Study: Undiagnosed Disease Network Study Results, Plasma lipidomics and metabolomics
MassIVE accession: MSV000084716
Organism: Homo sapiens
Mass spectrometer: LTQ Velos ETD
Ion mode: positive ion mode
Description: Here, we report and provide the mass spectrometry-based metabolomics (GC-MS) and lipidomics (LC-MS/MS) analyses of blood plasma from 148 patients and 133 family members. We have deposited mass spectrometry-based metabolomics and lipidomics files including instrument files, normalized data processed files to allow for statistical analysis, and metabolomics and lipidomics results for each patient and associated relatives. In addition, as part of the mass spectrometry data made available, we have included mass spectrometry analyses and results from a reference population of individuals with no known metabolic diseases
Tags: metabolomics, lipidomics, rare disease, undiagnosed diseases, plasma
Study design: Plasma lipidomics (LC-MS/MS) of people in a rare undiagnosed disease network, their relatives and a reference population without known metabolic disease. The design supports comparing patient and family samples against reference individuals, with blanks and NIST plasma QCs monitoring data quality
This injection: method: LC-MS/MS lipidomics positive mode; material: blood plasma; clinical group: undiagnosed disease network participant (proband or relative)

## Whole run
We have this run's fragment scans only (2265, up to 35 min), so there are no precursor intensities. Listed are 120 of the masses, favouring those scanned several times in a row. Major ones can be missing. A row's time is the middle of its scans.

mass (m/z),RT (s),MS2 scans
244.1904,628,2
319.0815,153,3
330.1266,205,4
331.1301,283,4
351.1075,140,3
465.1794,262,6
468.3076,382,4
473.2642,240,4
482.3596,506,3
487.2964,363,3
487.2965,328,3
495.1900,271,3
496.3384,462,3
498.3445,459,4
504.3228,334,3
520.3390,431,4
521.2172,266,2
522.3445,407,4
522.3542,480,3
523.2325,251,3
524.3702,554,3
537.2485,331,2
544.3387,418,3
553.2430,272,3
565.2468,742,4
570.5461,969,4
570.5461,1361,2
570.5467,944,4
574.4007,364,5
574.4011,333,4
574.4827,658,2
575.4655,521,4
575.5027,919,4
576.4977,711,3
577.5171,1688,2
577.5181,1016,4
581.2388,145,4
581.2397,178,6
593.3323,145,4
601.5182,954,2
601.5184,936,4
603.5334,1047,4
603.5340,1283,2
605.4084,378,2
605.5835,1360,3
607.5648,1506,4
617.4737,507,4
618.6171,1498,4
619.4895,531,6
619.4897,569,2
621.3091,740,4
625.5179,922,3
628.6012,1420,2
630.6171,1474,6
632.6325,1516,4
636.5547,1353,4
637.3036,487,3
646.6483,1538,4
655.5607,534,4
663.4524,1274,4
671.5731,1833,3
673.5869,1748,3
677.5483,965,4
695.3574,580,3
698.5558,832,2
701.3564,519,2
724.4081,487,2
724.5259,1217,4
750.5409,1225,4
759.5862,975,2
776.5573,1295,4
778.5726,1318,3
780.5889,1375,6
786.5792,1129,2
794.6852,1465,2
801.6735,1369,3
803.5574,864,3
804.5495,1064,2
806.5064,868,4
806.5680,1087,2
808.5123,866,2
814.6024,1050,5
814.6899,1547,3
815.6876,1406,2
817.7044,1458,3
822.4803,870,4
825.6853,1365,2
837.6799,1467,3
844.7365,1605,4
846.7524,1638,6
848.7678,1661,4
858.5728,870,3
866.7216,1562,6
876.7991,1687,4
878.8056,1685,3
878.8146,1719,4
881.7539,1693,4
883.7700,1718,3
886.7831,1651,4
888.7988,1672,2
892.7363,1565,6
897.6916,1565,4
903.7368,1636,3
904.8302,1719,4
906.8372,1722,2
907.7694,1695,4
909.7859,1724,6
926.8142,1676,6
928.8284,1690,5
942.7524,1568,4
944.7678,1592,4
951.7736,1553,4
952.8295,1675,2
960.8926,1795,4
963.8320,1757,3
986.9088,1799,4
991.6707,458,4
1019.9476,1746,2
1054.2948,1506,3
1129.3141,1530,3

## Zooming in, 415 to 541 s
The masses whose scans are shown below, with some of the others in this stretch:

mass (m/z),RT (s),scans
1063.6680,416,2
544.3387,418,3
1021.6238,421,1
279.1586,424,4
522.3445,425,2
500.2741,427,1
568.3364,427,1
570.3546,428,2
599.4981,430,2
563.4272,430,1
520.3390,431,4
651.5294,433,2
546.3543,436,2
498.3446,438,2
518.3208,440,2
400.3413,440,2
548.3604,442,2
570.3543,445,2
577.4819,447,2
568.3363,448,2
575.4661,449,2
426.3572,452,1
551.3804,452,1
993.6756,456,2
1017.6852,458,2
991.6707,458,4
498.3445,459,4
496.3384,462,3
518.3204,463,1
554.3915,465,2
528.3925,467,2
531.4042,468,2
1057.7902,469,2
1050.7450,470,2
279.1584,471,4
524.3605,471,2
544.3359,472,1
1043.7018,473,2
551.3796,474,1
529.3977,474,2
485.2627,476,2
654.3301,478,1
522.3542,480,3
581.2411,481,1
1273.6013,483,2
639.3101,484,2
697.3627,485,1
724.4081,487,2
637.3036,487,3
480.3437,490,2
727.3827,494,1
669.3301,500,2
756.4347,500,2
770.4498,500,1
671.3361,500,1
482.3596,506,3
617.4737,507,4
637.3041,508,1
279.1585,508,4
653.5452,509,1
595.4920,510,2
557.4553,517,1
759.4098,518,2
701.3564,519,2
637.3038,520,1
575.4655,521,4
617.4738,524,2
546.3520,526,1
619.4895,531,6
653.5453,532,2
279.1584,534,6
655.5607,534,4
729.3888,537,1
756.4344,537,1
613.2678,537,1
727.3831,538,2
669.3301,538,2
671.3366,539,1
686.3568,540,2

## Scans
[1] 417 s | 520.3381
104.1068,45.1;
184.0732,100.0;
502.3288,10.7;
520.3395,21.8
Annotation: Lipid: LPC 18:2 (C26H50NO7P, [M+H]+). The chain is known only by its carbons and double bonds.
Peaks:
- m/z 104.1068 C5H14NO+
- m/z 184.0732 C5H15NO4P+
- m/z 502.3288 C26H49NO6P+
- m/z 520.3395 precursor

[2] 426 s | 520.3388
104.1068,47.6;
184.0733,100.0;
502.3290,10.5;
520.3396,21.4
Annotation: Fragments are those of a lysophosphatidylcholine. Mass fits LPC 18:2, C26H50NO7P, as [M+H]+.
Peaks:
- m/z 104.1068 C5H14NO+
- m/z 184.0733 C5H15NO4P+
- m/z 502.3290 C26H49NO6P+
- m/z 520.3396 precursor

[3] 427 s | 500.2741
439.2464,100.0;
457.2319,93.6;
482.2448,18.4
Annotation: [M+Na]+ of LPE 18:2, C23H44NO7P. A better scan would help confirm this. Confidence 0.91.
Peaks:
- m/z 457.2319 C21H39NaO7P+

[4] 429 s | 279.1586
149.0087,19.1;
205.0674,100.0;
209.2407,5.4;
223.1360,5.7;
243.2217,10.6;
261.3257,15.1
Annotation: Ion formula C16H23O4+; adduct and structure open. A better scan would help confirm this. Some main peaks are unassigned, so the spectrum may be mixed.

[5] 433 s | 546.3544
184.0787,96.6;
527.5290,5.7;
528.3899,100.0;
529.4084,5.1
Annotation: Tentative composition C28H53NO7P+. Some main peaks are unassigned, so the spectrum may be mixed.

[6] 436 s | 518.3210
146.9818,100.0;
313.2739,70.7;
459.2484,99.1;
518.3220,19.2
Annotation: A weak lead: LPC 16:0, C24H50NO7P, [M+Na]+. Confidence 0.64.
Peaks:
- m/z 146.9818 C2H5NaO4P+
- m/z 313.2739 C19H37O3+
- m/z 459.2484 C21H41NaO7P+
- m/z 518.3220 precursor

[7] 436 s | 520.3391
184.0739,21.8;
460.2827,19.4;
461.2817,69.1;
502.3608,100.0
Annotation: Tentative composition C26H51NO7P+. Some main peaks are unassigned, so the spectrum may be mixed.

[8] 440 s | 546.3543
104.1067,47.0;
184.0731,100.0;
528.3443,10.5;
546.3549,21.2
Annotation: Level 3: LPC 20:3 | C28H52NO7P | [M+H]+.
Peaks:
- m/z 104.1067 C5H14NO+
- m/z 184.0731 C5H15NO4P+
- m/z 528.3443 C28H51NO6P+
- m/z 546.3549 precursor

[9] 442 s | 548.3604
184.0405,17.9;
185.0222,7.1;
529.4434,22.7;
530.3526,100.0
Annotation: Tentative composition C28H53NO7P+. The selected precursor is its M+2 isotope peak.

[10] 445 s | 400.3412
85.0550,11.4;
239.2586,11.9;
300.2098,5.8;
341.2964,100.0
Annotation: Tentative composition C23H46NO4+. Some main peaks are unassigned, so the spectrum may be mixed.

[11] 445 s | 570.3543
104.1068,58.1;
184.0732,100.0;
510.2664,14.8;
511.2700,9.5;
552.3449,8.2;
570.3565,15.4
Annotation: [M+H]+ of LPC 22:5, C30H52NO7P. Confidence 0.91.
Peaks:
- m/z 104.1068 C5H14NO+
- m/z 184.0732 C5H15NO4P+
- m/z 552.3449 C30H51NO6P+
- m/z 570.3565 precursor

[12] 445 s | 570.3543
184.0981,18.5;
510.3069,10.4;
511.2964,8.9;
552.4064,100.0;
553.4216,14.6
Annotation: Tentative composition C30H53NO7P+. A better scan would help confirm this. Some main peaks are unassigned, so the spectrum may be mixed.

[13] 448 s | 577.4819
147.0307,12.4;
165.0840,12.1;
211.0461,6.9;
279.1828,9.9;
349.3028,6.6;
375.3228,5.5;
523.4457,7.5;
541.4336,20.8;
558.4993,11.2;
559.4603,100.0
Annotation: Tentative composition C36H65O5+. A better scan would help confirm this. Some main peaks are unassigned, so the spectrum may be mixed.

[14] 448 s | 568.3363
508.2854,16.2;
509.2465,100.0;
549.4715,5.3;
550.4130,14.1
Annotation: Ion formula C28H52NNaO7P+; adduct and structure open. A better scan would help confirm this.

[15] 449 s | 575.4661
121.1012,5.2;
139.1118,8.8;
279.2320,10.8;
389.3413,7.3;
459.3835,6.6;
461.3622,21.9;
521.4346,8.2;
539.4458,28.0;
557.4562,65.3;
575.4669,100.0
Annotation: Tentative composition C36H63O5+. Confidence 0.83.
Peaks:
- m/z 121.1012 C9H13+
- m/z 139.1118 C9H15O+
- m/z 279.2320 C18H31O2+
- m/z 389.3413 C26H45O2+
- m/z 459.3835 C30H51O3+
- m/z 461.3622 C29H49O4+
- m/z 521.4346 C36H57O2+
- m/z 539.4458 C36H59O3+
- m/z 557.4562 C36H61O4+
- m/z 575.4669 precursor

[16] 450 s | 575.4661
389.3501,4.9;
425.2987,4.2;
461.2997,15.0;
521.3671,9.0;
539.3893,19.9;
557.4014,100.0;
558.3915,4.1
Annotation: Tentative composition C36H63O5+. A better scan would help confirm this. Some main peaks are unassigned, so the spectrum may be mixed.

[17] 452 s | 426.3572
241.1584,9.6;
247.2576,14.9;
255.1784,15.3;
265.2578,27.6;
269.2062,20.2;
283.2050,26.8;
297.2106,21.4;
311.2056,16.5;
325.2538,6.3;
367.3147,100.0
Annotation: Tentative composition C25H48NO4+. A better scan would help confirm this. Some main peaks are unassigned, so the spectrum may be mixed.

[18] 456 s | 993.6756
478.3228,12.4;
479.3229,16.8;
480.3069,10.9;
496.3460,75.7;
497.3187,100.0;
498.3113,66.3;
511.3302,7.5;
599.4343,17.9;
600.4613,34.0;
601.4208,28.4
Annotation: Tentative composition C48H101N2O14P2+. The selected precursor is its M+2 isotope peak. Confidence 0.87.

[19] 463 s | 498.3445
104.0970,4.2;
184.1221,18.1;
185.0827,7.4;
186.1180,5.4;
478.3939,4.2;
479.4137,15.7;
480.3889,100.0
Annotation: Tentative composition C24H51NO7P+. The selected precursor is its M+2 isotope peak.

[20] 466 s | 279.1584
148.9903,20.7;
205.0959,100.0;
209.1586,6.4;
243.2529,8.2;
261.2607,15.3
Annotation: Tentative composition C16H23O4+. A better scan would help confirm this. Some main peaks are unassigned, so the spectrum may be mixed.

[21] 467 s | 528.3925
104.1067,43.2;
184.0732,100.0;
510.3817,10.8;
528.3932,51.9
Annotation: Losses from the precursor: H2O to 510.3817. Fragments with one fitting formula: 104.1067 C5H14NO+. Commonly read as 104.1067 (choline), though other structures fit. No formula scored well. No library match.

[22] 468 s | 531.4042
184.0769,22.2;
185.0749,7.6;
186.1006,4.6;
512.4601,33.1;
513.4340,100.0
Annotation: Tentative composition C33H55O5+. A better scan would help confirm this. Some main peaks are unassigned, so the spectrum may be mixed.

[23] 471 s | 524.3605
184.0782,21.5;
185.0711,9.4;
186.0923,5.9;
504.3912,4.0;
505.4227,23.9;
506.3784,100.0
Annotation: Ion formula C26H53NO7P+; adduct and structure open. The selected precursor is its M+2 isotope peak.

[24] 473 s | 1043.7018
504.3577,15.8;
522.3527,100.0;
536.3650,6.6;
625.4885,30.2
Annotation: Tentative composition C52H105N2O14P2+. A better scan would help confirm this. Some main peaks are unassigned, so the spectrum may be mixed.

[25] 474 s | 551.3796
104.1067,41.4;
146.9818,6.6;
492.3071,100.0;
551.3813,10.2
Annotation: Losses from the precursor: C3H9N to 492.3071. Fragments with one fitting formula: 104.1067 C5H14NO+. Commonly read as 104.1067 (choline), though other structures fit. No formula scored well. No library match.

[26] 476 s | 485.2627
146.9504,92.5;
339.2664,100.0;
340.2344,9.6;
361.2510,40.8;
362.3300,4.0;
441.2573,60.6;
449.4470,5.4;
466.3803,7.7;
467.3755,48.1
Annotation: Ion formula C23H43NaO7P+; adduct and structure open. A better scan would help confirm this.

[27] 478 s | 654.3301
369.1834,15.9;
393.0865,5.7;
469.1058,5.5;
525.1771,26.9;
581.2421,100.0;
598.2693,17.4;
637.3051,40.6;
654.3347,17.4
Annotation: Tentative composition C33H54NO8P2+. Confidence 0.58.
Peaks:
- m/z 369.1834 C19H30O5P+
- m/z 393.0865 C15H23O8P2+
- m/z 581.2421 C29H43O8P2+
- m/z 598.2693 C29H46NO8P2+
- m/z 637.3051 C33H51O8P2+
- m/z 654.3347 precursor
Candidates for C33H50O8P2 [M+NH4]+, with the chance of each:
- CC(C)(C)c1ccc(OP2(=O)OCC3(CO2)COP(=O)(Oc2ccc(C(C)(C)C)cc2C(C)(C)C)OC3)c(C(C)(C)C)c1 (33%)
- none of these (67%)

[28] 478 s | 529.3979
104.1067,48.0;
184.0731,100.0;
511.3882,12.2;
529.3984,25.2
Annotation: Losses from the precursor: H2O to 511.3882. Candidate ion formulas, none certain: C32H53N2O4+, score 0.77; C25H58N2O7P+, score 0.21. If right, neutral C32H52N2O4, [M+H]+. Assuming C32H53N2O4+: peaks explained: 511.3882 C32H51N2O3+, 104.1067 C5H14NO+. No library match.

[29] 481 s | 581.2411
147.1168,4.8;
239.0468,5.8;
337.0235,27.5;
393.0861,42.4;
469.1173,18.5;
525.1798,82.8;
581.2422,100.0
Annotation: Losses from the precursor: C4H8 to 525.1798. Fragments with one fitting formula: 147.1168 C11H15+. Candidate ion formulas, none certain: C29H43O8P2+, score 0.20. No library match.

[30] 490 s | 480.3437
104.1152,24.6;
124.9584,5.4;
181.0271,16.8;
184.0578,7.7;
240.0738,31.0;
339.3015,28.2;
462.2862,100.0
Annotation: Tentative composition C24H51NO6P+. A better scan would help confirm this.

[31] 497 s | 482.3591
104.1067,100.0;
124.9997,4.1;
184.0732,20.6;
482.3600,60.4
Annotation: Probably LPC O-16:0, C24H52NO6P, as [M+H]+. Confidence 0.84.
Peaks:
- m/z 104.1067 C5H14NO+
- m/z 124.9997 C2H6O4P+
- m/z 184.0732 C5H15NO4P+
- m/z 482.3600 precursor

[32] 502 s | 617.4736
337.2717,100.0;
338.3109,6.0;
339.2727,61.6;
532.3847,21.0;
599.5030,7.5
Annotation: Tentative composition C36H66NaO6+. A better scan would help confirm this. Confidence 0.88.
Peaks:
- m/z 337.2717 C19H38NaO3+

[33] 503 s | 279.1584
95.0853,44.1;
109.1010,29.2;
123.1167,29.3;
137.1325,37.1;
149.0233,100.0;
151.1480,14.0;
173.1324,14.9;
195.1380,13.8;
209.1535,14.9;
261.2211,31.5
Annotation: Ion C16H23O4+, likely [M+H]+ of C16H22O4; structure open. Confidence 0.97.
Peaks:
- m/z 95.0853 C7H11+
- m/z 109.1010 C8H13+
- m/z 123.1167 C9H15+
- m/z 137.1325 C10H17+
- m/z 149.0233 C8H5O3+
- m/z 151.1480 C11H19+
- m/z 173.1324 C13H17+
- m/z 195.1380 C12H19O2+
- m/z 209.1535 C13H21O2+

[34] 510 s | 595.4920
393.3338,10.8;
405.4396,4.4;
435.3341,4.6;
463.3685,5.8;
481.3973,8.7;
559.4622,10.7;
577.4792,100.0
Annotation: Tentative composition C36H67O6+. This ion alone may not settle the call.

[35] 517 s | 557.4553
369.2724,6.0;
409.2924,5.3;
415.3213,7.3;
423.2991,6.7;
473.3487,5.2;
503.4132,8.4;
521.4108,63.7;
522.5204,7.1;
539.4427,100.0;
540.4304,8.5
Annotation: Tentative composition C36H61O4+.

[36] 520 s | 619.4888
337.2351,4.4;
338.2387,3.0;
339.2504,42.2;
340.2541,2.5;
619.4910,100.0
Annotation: Tentative composition C36H68NaO6+. Confidence 0.61.
Peaks:
- m/z 337.2351 C18H34NaO4+
- m/z 339.2504 C18H36NaO4+
- m/z 619.4910 precursor

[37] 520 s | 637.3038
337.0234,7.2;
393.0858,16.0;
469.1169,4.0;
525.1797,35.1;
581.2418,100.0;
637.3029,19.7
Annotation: Losses from the precursor: C4H8 to 581.2418. Candidate ion formulas, none certain: C28H46N4NaO11+, score 0.08. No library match.

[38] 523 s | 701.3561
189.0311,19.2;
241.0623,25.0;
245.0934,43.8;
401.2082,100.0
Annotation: Tentative composition C35H59O10P2+. Confidence 0.75.
Peaks:
- m/z 189.0311 C7H10O4P+
- m/z 241.0623 C11H14O4P+
- m/z 245.0934 C11H18O4P+
- m/z 401.2082 C20H34O6P+

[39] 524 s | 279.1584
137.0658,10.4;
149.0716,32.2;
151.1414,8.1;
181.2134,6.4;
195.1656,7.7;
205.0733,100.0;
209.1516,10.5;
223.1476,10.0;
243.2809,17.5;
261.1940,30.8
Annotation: Ion formula C16H23O4+; adduct and structure open. A better scan would help confirm this. Some main peaks are unassigned, so the spectrum may be mixed.

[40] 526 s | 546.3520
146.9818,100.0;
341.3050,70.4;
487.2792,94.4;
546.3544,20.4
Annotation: Probably LPC 18:0, C26H54NO7P, as [M+Na]+. Confidence 0.74.
Peaks:
- m/z 146.9818 C2H5NaO4P+
- m/z 341.3050 C21H41O3+
- m/z 487.2792 C23H45NaO7P+
- m/z 546.3544 precursor

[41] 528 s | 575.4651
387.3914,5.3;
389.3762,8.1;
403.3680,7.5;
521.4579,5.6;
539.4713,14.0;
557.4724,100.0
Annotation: Ion formula C36H63O5+; adduct and structure open. A better scan would help confirm this. Some main peaks are unassigned, so the spectrum may be mixed.

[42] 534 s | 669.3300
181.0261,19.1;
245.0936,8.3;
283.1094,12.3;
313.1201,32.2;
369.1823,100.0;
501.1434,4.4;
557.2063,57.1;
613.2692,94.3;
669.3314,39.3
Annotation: Losses from the precursor: C4H8 to 613.2692. Candidate ion formulas, none certain: C41H46N2NaO5+, score 0.11. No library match.

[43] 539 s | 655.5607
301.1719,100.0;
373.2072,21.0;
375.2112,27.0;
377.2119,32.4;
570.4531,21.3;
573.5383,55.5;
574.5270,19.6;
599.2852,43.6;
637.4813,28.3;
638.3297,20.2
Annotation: Tentative composition C38H75N2O6+. A better scan would help confirm this.

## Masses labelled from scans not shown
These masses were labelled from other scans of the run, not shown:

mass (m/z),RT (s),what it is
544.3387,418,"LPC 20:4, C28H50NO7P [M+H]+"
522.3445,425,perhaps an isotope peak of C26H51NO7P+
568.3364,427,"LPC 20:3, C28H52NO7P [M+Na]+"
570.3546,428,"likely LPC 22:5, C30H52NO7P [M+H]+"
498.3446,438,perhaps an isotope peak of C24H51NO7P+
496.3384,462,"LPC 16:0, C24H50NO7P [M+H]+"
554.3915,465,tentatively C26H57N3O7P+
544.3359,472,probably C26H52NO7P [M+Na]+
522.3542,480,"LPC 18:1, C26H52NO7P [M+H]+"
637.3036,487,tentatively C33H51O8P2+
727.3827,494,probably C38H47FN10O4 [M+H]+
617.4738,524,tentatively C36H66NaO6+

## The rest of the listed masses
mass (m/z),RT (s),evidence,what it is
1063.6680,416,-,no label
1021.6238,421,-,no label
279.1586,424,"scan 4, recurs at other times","probably C16H23O4+ (the spectrum may be mixed) (perhaps background, or a peak's tail)"
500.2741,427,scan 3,"likely LPE 18:2, C23H44NO7P [M+Na]+"
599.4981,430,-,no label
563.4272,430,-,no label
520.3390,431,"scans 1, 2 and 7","LPC 18:2, C26H50NO7P [M+H]+"
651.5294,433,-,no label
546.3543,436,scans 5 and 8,"LPC 20:3, C28H52NO7P [M+H]+"
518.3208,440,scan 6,"tentatively LPC 16:0, C24H50NO7P [M+Na]+"
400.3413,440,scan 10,tentatively C23H46NO4+ (the spectrum may be mixed)
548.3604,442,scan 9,perhaps an isotope peak of C28H53NO7P+
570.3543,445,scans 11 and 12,"LPC 22:5, C30H52NO7P [M+H]+"
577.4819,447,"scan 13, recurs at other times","tentatively C36H65O5+ (the spectrum may be mixed) (perhaps background, or a peak's tail)"
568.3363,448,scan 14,probably C28H52NNaO7P+
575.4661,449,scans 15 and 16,tentatively C36H63O5+
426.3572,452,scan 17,tentatively C25H48NO4+ (the spectrum may be mixed)
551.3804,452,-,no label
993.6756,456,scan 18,perhaps an isotope peak of C48H101N2O14P2+
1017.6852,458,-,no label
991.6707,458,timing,probably [2M+H]+ of the molecule that gives 496.3384 (LPC 16:0)
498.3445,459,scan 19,perhaps an isotope peak of C24H51NO7P+
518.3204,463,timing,probably [M+Na]+ of the molecule that gives 496.3384 (LPC 16:0)
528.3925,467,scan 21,no label
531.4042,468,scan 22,tentatively C33H55O5+ (the spectrum may be mixed)
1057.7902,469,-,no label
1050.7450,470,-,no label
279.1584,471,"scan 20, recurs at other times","tentatively C16H23O4+ (the spectrum may be mixed) (perhaps background, or a peak's tail)"
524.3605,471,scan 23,perhaps an isotope peak of C26H53NO7P+
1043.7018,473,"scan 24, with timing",probably [2M+H]+ of the molecule that gives 544.3359 (C26H52NO7P)
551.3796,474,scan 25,no label
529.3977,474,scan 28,no label
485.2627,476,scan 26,probably C23H43NaO7P+
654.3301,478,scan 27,tentatively C33H54NO8P2+
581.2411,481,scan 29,no label
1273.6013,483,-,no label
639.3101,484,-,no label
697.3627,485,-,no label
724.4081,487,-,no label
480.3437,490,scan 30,tentatively C24H51NO6P+
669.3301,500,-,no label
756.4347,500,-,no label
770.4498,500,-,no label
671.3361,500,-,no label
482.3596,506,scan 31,"likely LPC O-16:0, C24H52NO6P [M+H]+"
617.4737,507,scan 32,tentatively C36H66NaO6+
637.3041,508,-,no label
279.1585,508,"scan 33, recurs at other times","probably C16H22O4 [M+H]+ (perhaps background, or a peak's tail)"
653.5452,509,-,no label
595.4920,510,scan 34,tentatively C36H67O6+
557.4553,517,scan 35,tentatively C36H61O4+
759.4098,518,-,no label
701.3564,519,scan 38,tentatively C35H59O10P2+
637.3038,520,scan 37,no label
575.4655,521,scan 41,probably C36H63O5+ (the spectrum may be mixed)
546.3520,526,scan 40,"likely LPC 18:0, C26H54NO7P [M+Na]+"
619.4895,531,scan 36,tentatively C36H68NaO6+
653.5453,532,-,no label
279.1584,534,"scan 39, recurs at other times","probably C16H23O4+ (the spectrum may be mixed) (perhaps background, or a peak's tail)"
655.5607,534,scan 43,tentatively C38H75N2O6+
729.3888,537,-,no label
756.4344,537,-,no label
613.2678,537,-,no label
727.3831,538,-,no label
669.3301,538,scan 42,no label
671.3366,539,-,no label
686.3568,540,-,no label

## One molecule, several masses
- At 462 s, 3 masses probably come from one molecule, LPC 16:0 (C24H50NO7P): 496.3384 [M+H]+, 518.3204 [M+Na]+ and 991.6707 [2M+H]+.
- At 472 s, 2 masses probably come from one molecule, C26H52NO7P: 544.3359 [M+Na]+ and 1043.7018 [2M+H]+.